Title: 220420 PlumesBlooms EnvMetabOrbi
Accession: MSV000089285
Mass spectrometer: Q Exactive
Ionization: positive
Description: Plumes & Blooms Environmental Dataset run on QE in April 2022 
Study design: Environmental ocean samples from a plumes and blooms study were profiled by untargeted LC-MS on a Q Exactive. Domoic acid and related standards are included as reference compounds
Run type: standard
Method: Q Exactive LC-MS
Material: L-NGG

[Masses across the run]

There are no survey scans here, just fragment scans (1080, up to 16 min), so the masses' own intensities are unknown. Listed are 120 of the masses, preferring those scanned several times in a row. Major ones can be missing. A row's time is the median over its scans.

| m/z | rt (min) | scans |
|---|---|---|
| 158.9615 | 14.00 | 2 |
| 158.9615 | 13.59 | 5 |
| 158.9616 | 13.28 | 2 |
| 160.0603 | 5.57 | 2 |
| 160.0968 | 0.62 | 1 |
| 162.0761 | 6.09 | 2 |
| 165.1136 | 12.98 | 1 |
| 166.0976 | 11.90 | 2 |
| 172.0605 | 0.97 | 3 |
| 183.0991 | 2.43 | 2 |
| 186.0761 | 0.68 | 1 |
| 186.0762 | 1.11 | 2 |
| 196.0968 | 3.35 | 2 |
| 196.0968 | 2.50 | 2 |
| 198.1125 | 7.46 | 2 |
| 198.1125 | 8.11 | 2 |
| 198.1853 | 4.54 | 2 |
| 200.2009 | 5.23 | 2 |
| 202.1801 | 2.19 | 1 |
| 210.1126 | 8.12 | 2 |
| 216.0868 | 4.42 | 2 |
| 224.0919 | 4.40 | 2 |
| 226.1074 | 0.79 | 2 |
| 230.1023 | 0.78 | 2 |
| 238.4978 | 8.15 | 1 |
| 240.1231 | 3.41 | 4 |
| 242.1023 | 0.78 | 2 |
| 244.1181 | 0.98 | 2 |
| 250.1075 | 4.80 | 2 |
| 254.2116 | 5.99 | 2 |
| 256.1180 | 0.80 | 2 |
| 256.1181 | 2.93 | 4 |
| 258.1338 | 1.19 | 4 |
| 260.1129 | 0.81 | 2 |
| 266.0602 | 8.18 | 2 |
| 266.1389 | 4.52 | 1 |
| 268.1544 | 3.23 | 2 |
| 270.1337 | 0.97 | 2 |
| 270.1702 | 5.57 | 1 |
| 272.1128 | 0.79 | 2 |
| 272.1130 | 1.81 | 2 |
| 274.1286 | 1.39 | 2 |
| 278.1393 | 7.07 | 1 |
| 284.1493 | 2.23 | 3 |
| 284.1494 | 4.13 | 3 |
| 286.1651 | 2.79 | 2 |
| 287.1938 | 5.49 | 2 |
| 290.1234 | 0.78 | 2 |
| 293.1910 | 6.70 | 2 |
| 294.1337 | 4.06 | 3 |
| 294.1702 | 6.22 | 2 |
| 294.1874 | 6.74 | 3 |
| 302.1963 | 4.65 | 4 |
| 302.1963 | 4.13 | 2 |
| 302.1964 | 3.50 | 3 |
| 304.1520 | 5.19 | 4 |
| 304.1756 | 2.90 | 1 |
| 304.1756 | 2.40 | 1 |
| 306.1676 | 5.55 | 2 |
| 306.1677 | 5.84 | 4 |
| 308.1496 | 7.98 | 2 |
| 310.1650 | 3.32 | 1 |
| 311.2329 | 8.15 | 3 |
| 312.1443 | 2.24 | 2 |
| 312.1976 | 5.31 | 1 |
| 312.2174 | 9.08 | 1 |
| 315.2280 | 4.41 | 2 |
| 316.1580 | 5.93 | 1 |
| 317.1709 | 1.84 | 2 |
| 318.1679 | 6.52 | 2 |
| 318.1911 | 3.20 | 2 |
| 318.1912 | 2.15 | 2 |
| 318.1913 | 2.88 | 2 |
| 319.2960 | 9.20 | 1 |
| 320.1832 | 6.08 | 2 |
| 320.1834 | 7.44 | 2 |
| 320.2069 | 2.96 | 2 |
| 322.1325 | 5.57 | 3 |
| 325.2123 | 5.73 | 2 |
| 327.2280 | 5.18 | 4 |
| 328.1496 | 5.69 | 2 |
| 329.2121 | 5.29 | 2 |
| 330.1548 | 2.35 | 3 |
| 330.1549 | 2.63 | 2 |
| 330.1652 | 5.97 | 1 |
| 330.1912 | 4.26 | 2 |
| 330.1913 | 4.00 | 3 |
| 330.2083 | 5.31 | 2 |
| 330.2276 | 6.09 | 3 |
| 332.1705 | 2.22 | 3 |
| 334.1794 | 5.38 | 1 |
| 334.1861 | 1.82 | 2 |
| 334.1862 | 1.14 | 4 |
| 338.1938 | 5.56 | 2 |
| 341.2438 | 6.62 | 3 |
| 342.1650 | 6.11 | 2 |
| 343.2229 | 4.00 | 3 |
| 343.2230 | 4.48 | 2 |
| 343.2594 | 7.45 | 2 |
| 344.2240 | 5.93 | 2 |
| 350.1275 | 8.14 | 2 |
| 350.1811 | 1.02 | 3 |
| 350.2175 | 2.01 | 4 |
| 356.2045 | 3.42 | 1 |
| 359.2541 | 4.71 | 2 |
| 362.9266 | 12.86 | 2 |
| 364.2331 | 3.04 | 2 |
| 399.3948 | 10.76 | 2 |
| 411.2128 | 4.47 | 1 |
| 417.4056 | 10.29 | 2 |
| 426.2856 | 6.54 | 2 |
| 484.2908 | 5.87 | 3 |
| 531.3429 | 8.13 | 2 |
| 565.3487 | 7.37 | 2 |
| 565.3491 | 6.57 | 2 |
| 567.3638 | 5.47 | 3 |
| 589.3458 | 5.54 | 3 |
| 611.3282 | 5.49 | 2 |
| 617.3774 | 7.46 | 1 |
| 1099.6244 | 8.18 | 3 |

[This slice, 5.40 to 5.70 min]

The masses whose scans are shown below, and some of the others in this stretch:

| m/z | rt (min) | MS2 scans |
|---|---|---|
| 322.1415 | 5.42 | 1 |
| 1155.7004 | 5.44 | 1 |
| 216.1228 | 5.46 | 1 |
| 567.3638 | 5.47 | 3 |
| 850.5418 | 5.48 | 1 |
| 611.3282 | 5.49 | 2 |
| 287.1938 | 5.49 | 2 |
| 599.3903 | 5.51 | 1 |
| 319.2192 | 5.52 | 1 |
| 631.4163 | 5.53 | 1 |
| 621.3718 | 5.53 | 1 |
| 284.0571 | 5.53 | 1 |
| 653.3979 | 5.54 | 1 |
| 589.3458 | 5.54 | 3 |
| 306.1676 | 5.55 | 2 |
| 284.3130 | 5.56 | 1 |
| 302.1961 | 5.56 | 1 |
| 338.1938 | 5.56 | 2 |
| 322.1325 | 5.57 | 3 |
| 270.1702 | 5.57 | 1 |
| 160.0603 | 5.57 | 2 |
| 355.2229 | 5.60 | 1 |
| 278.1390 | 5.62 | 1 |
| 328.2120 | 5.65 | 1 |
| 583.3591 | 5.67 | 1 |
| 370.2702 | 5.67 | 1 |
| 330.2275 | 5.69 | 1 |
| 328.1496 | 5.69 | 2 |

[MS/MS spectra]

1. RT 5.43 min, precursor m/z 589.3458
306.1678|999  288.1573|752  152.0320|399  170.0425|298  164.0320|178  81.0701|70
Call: Ion formula C30H50N2NaO8+; adduct and structure open. (p = 0.98). Likely class: Carboxylic acids and derivatives.
Peak formulas, by exact mass: m/z 81.0701 C6H9+ | m/z 152.0320 C5H7NNaO3+ | m/z 164.0320 C6H7NNaO3+ | m/z 170.0425 C5H9NNaO4+ | m/z 288.1573 C15H23NNaO3+ | m/z 306.1678 C15H25NNaO4+

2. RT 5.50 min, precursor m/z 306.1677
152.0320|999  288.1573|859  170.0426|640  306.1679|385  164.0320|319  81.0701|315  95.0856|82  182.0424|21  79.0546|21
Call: [M+Na]+ of C15H25NO4, probably N-geranyl-L-glutamic acid, CC(C)=CCCC(C)=CCNC(CCC(=O)O)C(=O)O. (p = 0.78).
Peak formulas, by exact mass: m/z 81.0701 C6H9+ | m/z 95.0856 C7H11+ | m/z 152.0320 C5H7NNaO3+ | m/z 164.0320 C6H7NNaO3+ | m/z 170.0426 C5H9NNaO4+ | m/z 288.1573 C15H23NNaO3+ | m/z 306.1679 C15H25NNaO4+ (precursor)
Candidates for C15H25NO4 [M+Na]+, with the chance of each: N-geranyl-L-glutamic acid, CC(C)=CCCC(C)=CCNC(CCC(=O)O)C(=O)O (78%) | CCCCCC=CC=CCNC(CCC(=O)O)C(=O)O (16%) | none of these (6%)

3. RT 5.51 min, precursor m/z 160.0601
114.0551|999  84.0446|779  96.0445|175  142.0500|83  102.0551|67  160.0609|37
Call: Ion formula C6H10NO4+; adduct and structure open. (p = 0.99).
Peak formulas, by exact mass: m/z 84.0446 C4H6NO+ | m/z 96.0445 C5H6NO+ | m/z 102.0551 C4H8NO2+ | m/z 114.0551 C5H8NO2+ | m/z 160.0609 C6H10NO4+ (precursor)

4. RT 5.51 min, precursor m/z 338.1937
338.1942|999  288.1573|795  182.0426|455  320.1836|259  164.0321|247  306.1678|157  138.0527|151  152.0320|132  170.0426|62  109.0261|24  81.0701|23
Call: C16H29NNaO5+; most likely C16H29NO5 as [M+Na]+. No structure assigned. Another ion of the same compound would help confirm this. (p = 0.89).
Peak formulas, by exact mass: m/z 138.0527 C5H9NNaO2+ | m/z 152.0320 C5H7NNaO3+ | m/z 164.0321 C6H7NNaO3+ | m/z 170.0426 C5H9NNaO4+ | m/z 182.0426 C6H9NNaO4+ | m/z 306.1678 C15H25NNaO4+ | m/z 320.1836 C16H27NNaO4+ | m/z 338.1942 C16H29NNaO5+ (precursor)

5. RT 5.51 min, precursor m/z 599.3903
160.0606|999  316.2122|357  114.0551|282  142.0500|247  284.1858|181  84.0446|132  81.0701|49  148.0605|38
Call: Fragments with one fitting formula: 160.0606 C6H10NO4+, 114.0551 C5H8NO2+, 84.0446 C4H6NO+.

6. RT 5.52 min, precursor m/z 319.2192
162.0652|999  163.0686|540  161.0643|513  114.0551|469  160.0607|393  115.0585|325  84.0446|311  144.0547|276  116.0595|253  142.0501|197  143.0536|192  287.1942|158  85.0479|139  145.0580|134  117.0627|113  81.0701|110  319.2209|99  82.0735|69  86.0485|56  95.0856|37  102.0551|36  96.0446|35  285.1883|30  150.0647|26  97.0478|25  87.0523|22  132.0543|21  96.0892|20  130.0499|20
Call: Precursor loses CH4O to 287.1942. Fragments with one fitting formula: 114.0551 C5H8NO2+, 84.0446 C4H6NO+, 81.0701 C6H9+.

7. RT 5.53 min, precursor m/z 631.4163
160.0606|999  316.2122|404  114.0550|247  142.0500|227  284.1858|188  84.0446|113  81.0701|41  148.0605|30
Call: Elutes with scan 4, and together they fit one molecule, C16H29NO5, as [M+Na]+ there and [2M+H]+ here. From this scan alone: Fragments with one fitting formula: 160.0606 C6H10NO4+, 114.0550 C5H8NO2+, 84.0446 C4H6NO+.

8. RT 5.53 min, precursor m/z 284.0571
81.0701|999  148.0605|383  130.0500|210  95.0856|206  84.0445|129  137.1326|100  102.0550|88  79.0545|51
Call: Fragments with one fitting formula: 102.0550 C4H8NO2+, 95.0856 C7H11+, 84.0445 C4H6NO+, 81.0701 C6H9+, 79.0545 C6H7+.

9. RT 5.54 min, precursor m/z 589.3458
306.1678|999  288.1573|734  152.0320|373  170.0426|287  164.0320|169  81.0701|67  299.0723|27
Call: Appears at about the same time as scan 2, and together they fit one molecule, C15H25NO4, as [M+Na]+ there and [2M+Na]+ here. That would make the ion C30H50N2NaO8+.
Peak formulas, by exact mass: m/z 81.0701 C6H9+ | m/z 152.0320 C5H7NNaO3+ | m/z 164.0320 C6H7NNaO3+ | m/z 170.0426 C5H9NNaO4+ | m/z 288.1573 C15H23NNaO3+ | m/z 306.1678 C15H25NNaO4+

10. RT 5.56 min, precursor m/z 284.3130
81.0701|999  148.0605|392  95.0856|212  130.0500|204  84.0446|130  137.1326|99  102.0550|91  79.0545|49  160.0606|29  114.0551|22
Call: Fragments with one fitting formula: 84.0446 C4H6NO+, 81.0701 C6H9+.

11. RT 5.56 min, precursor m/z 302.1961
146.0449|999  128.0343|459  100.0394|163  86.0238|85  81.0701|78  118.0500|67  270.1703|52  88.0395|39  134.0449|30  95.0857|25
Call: C15H28NO5+; most likely C15H27NO5 as [M+H]+. No structure assigned. (p = 0.80).
Peak formulas, by exact mass: m/z 81.0701 C6H9+ | m/z 86.0238 C3H4NO2+ | m/z 100.0394 C4H6NO2+ | m/z 118.0500 C4H8NO3+ | m/z 128.0343 C5H6NO3+ | m/z 146.0449 C5H8NO4+ | m/z 270.1703 C14H24NO4+

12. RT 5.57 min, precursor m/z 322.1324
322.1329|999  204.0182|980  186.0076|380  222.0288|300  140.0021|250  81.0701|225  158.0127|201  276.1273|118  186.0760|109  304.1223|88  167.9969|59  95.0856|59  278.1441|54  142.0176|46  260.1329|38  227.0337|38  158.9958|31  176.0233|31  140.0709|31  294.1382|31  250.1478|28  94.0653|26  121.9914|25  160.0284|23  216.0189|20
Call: Precursor loses CH2O2 to 276.1273. Fragments with one fitting formula: 95.0856 C7H11+, 81.0701 C6H9+.

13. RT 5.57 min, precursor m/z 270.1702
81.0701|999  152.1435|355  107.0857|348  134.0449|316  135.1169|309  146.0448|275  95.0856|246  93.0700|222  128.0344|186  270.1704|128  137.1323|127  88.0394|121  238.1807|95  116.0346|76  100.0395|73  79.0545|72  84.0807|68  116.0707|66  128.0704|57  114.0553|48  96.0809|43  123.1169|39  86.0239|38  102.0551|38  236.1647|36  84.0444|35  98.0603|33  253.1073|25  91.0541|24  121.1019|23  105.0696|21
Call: [M+H]+ of C14H23NO4, probably CC(C)=CCCC(C)=CCNC(CC(=O)O)C(=O)O. (p = 0.75).
Peak formulas, by exact mass: m/z 79.0545 C6H7+ | m/z 81.0701 C6H9+ | m/z 84.0807 C5H10N+ | m/z 88.0394 C3H6NO2+ | m/z 93.0700 C7H9+ | m/z 95.0856 C7H11+ | m/z 96.0809 C6H10N+ | m/z 100.0395 C4H6NO2+ | m/z 107.0857 C8H11+ | m/z 114.0553 C5H8NO2+ | m/z 116.0346 C4H6NO3+ | m/z 116.0707 C5H10NO2+ | m/z 128.0344 C5H6NO3+ | m/z 128.0704 C6H10NO2+ | m/z 134.0449 C4H8NO4+ (*NC(CC(=O)O)C(=O)O) | m/z 135.1169 C10H15+ | m/z 137.1323 C10H17+ (*CC=C(C)CCC=C(C)C) | m/z 146.0448 C5H8NO4+ (*CNC(CC(=O)O)C(=O)O) | m/z 152.1435 C10H18N+ (*NCC=C(C)CCC=C(C)C) | m/z 270.1704 C14H24NO4+ (precursor)
Candidates for C14H23NO4 [M+H]+, with the chance of each: CC(C)=CCCC(C)=CCNC(CC(=O)O)C(=O)O (75%) | CCCCCC=CC=CCNC(CC(=O)O)C(=O)O (7%) | CC(C)=CCCC(C)=CCNC(=O)C(O)CC(=O)O (6%) | none of these (12%)

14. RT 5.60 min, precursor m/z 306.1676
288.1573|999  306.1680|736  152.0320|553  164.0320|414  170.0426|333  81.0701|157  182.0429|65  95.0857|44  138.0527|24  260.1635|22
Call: [M+Na]+ of C15H25NO4, probably N-geranyl-L-glutamic acid, CC(C)=CCCC(C)=CCNC(CCC(=O)O)C(=O)O. (p = 0.78). Likely class: Carboxylic acids and derivatives.
Peak formulas, by exact mass: m/z 81.0701 C6H9+ | m/z 95.0857 C7H11+ | m/z 152.0320 C5H7NNaO3+ | m/z 164.0320 C6H7NNaO3+ | m/z 170.0426 C5H9NNaO4+ | m/z 182.0429 C6H9NNaO4+ | m/z 288.1573 C15H23NNaO3+ | m/z 306.1680 C15H25NNaO4+ (precursor)
Candidates for C15H25NO4 [M+Na]+, with the chance of each: N-geranyl-L-glutamic acid, CC(C)=CCCC(C)=CCNC(CCC(=O)O)C(=O)O (78%) | CCCCCC=CC=CCNC(CCC(=O)O)C(=O)O (16%) | none of these (6%)

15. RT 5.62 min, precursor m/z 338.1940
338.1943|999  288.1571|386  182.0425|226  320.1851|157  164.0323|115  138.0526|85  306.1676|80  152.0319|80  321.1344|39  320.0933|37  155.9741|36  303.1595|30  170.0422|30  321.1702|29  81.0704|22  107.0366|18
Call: Precursor loses CH4O to 306.1676. Fragments with one fitting formula: 81.0704 C6H9+.

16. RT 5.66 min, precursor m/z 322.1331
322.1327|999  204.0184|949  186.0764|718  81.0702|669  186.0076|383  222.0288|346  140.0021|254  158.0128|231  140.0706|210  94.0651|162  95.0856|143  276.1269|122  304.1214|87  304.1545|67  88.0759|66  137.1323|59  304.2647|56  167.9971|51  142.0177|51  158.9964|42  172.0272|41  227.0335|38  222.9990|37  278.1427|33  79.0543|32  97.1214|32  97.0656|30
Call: Precursor loses CH2O2 to 276.1269. Fragments with one fitting formula: 140.0706 C7H10NO2+, 137.1323 C10H17+, 95.0856 C7H11+, 94.0651 C6H8N+, 88.0759 C4H10NO+, 81.0702 C6H9+.

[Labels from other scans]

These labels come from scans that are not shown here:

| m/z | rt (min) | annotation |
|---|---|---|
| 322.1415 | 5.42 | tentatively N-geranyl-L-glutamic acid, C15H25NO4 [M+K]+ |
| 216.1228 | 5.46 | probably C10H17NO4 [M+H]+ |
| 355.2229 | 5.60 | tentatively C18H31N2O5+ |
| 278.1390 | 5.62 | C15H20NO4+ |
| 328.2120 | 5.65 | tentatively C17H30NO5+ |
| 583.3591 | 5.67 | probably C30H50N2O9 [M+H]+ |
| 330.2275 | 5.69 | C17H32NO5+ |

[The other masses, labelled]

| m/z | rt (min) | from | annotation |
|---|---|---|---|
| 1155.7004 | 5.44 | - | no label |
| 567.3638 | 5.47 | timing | probably [2M+H]+ of the molecule that gives 306.1676 (likely N-geranyl-L-glutamic acid) |
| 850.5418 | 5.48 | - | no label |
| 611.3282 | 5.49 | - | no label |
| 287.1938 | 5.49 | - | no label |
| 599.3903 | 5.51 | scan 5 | no label |
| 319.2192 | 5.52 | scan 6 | no label |
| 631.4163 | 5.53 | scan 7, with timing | probably [2M+H]+ of the molecule that gives 338.1938 (C16H29NO5) |
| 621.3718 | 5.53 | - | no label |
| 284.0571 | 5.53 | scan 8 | no label |
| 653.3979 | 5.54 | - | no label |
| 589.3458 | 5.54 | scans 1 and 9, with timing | probably [2M+Na]+ of the molecule that gives 306.1676 (likely N-geranyl-L-glutamic acid) |
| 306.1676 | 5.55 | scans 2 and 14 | likely N-geranyl-L-glutamic acid, C15H25NO4 [M+Na]+ |
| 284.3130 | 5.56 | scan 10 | no label |
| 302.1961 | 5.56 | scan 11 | probably C15H27NO5 [M+H]+ |
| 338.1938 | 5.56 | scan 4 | probably C16H29NO5 [M+Na]+ |
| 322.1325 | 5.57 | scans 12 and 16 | no label |
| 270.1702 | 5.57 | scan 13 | likely CC(C)=CCCC(C)=CCNC(CC(=O)O)C(=O)O, C14H23NO4 [M+H]+ |
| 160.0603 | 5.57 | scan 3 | C6H10NO4+ |
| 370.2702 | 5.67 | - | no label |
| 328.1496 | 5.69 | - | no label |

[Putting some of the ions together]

- At 5.55 min, 3 masses probably come from one molecule, likely N-geranyl-L-glutamic acid (C15H25NO4): 306.1676 [M+Na]+, 567.3638 [2M+H]+ and 589.3458 [2M+Na]+.
- At 5.56 min, 2 masses probably come from one molecule, C16H29NO5: 338.1938 [M+Na]+ and 631.4163 [2M+H]+.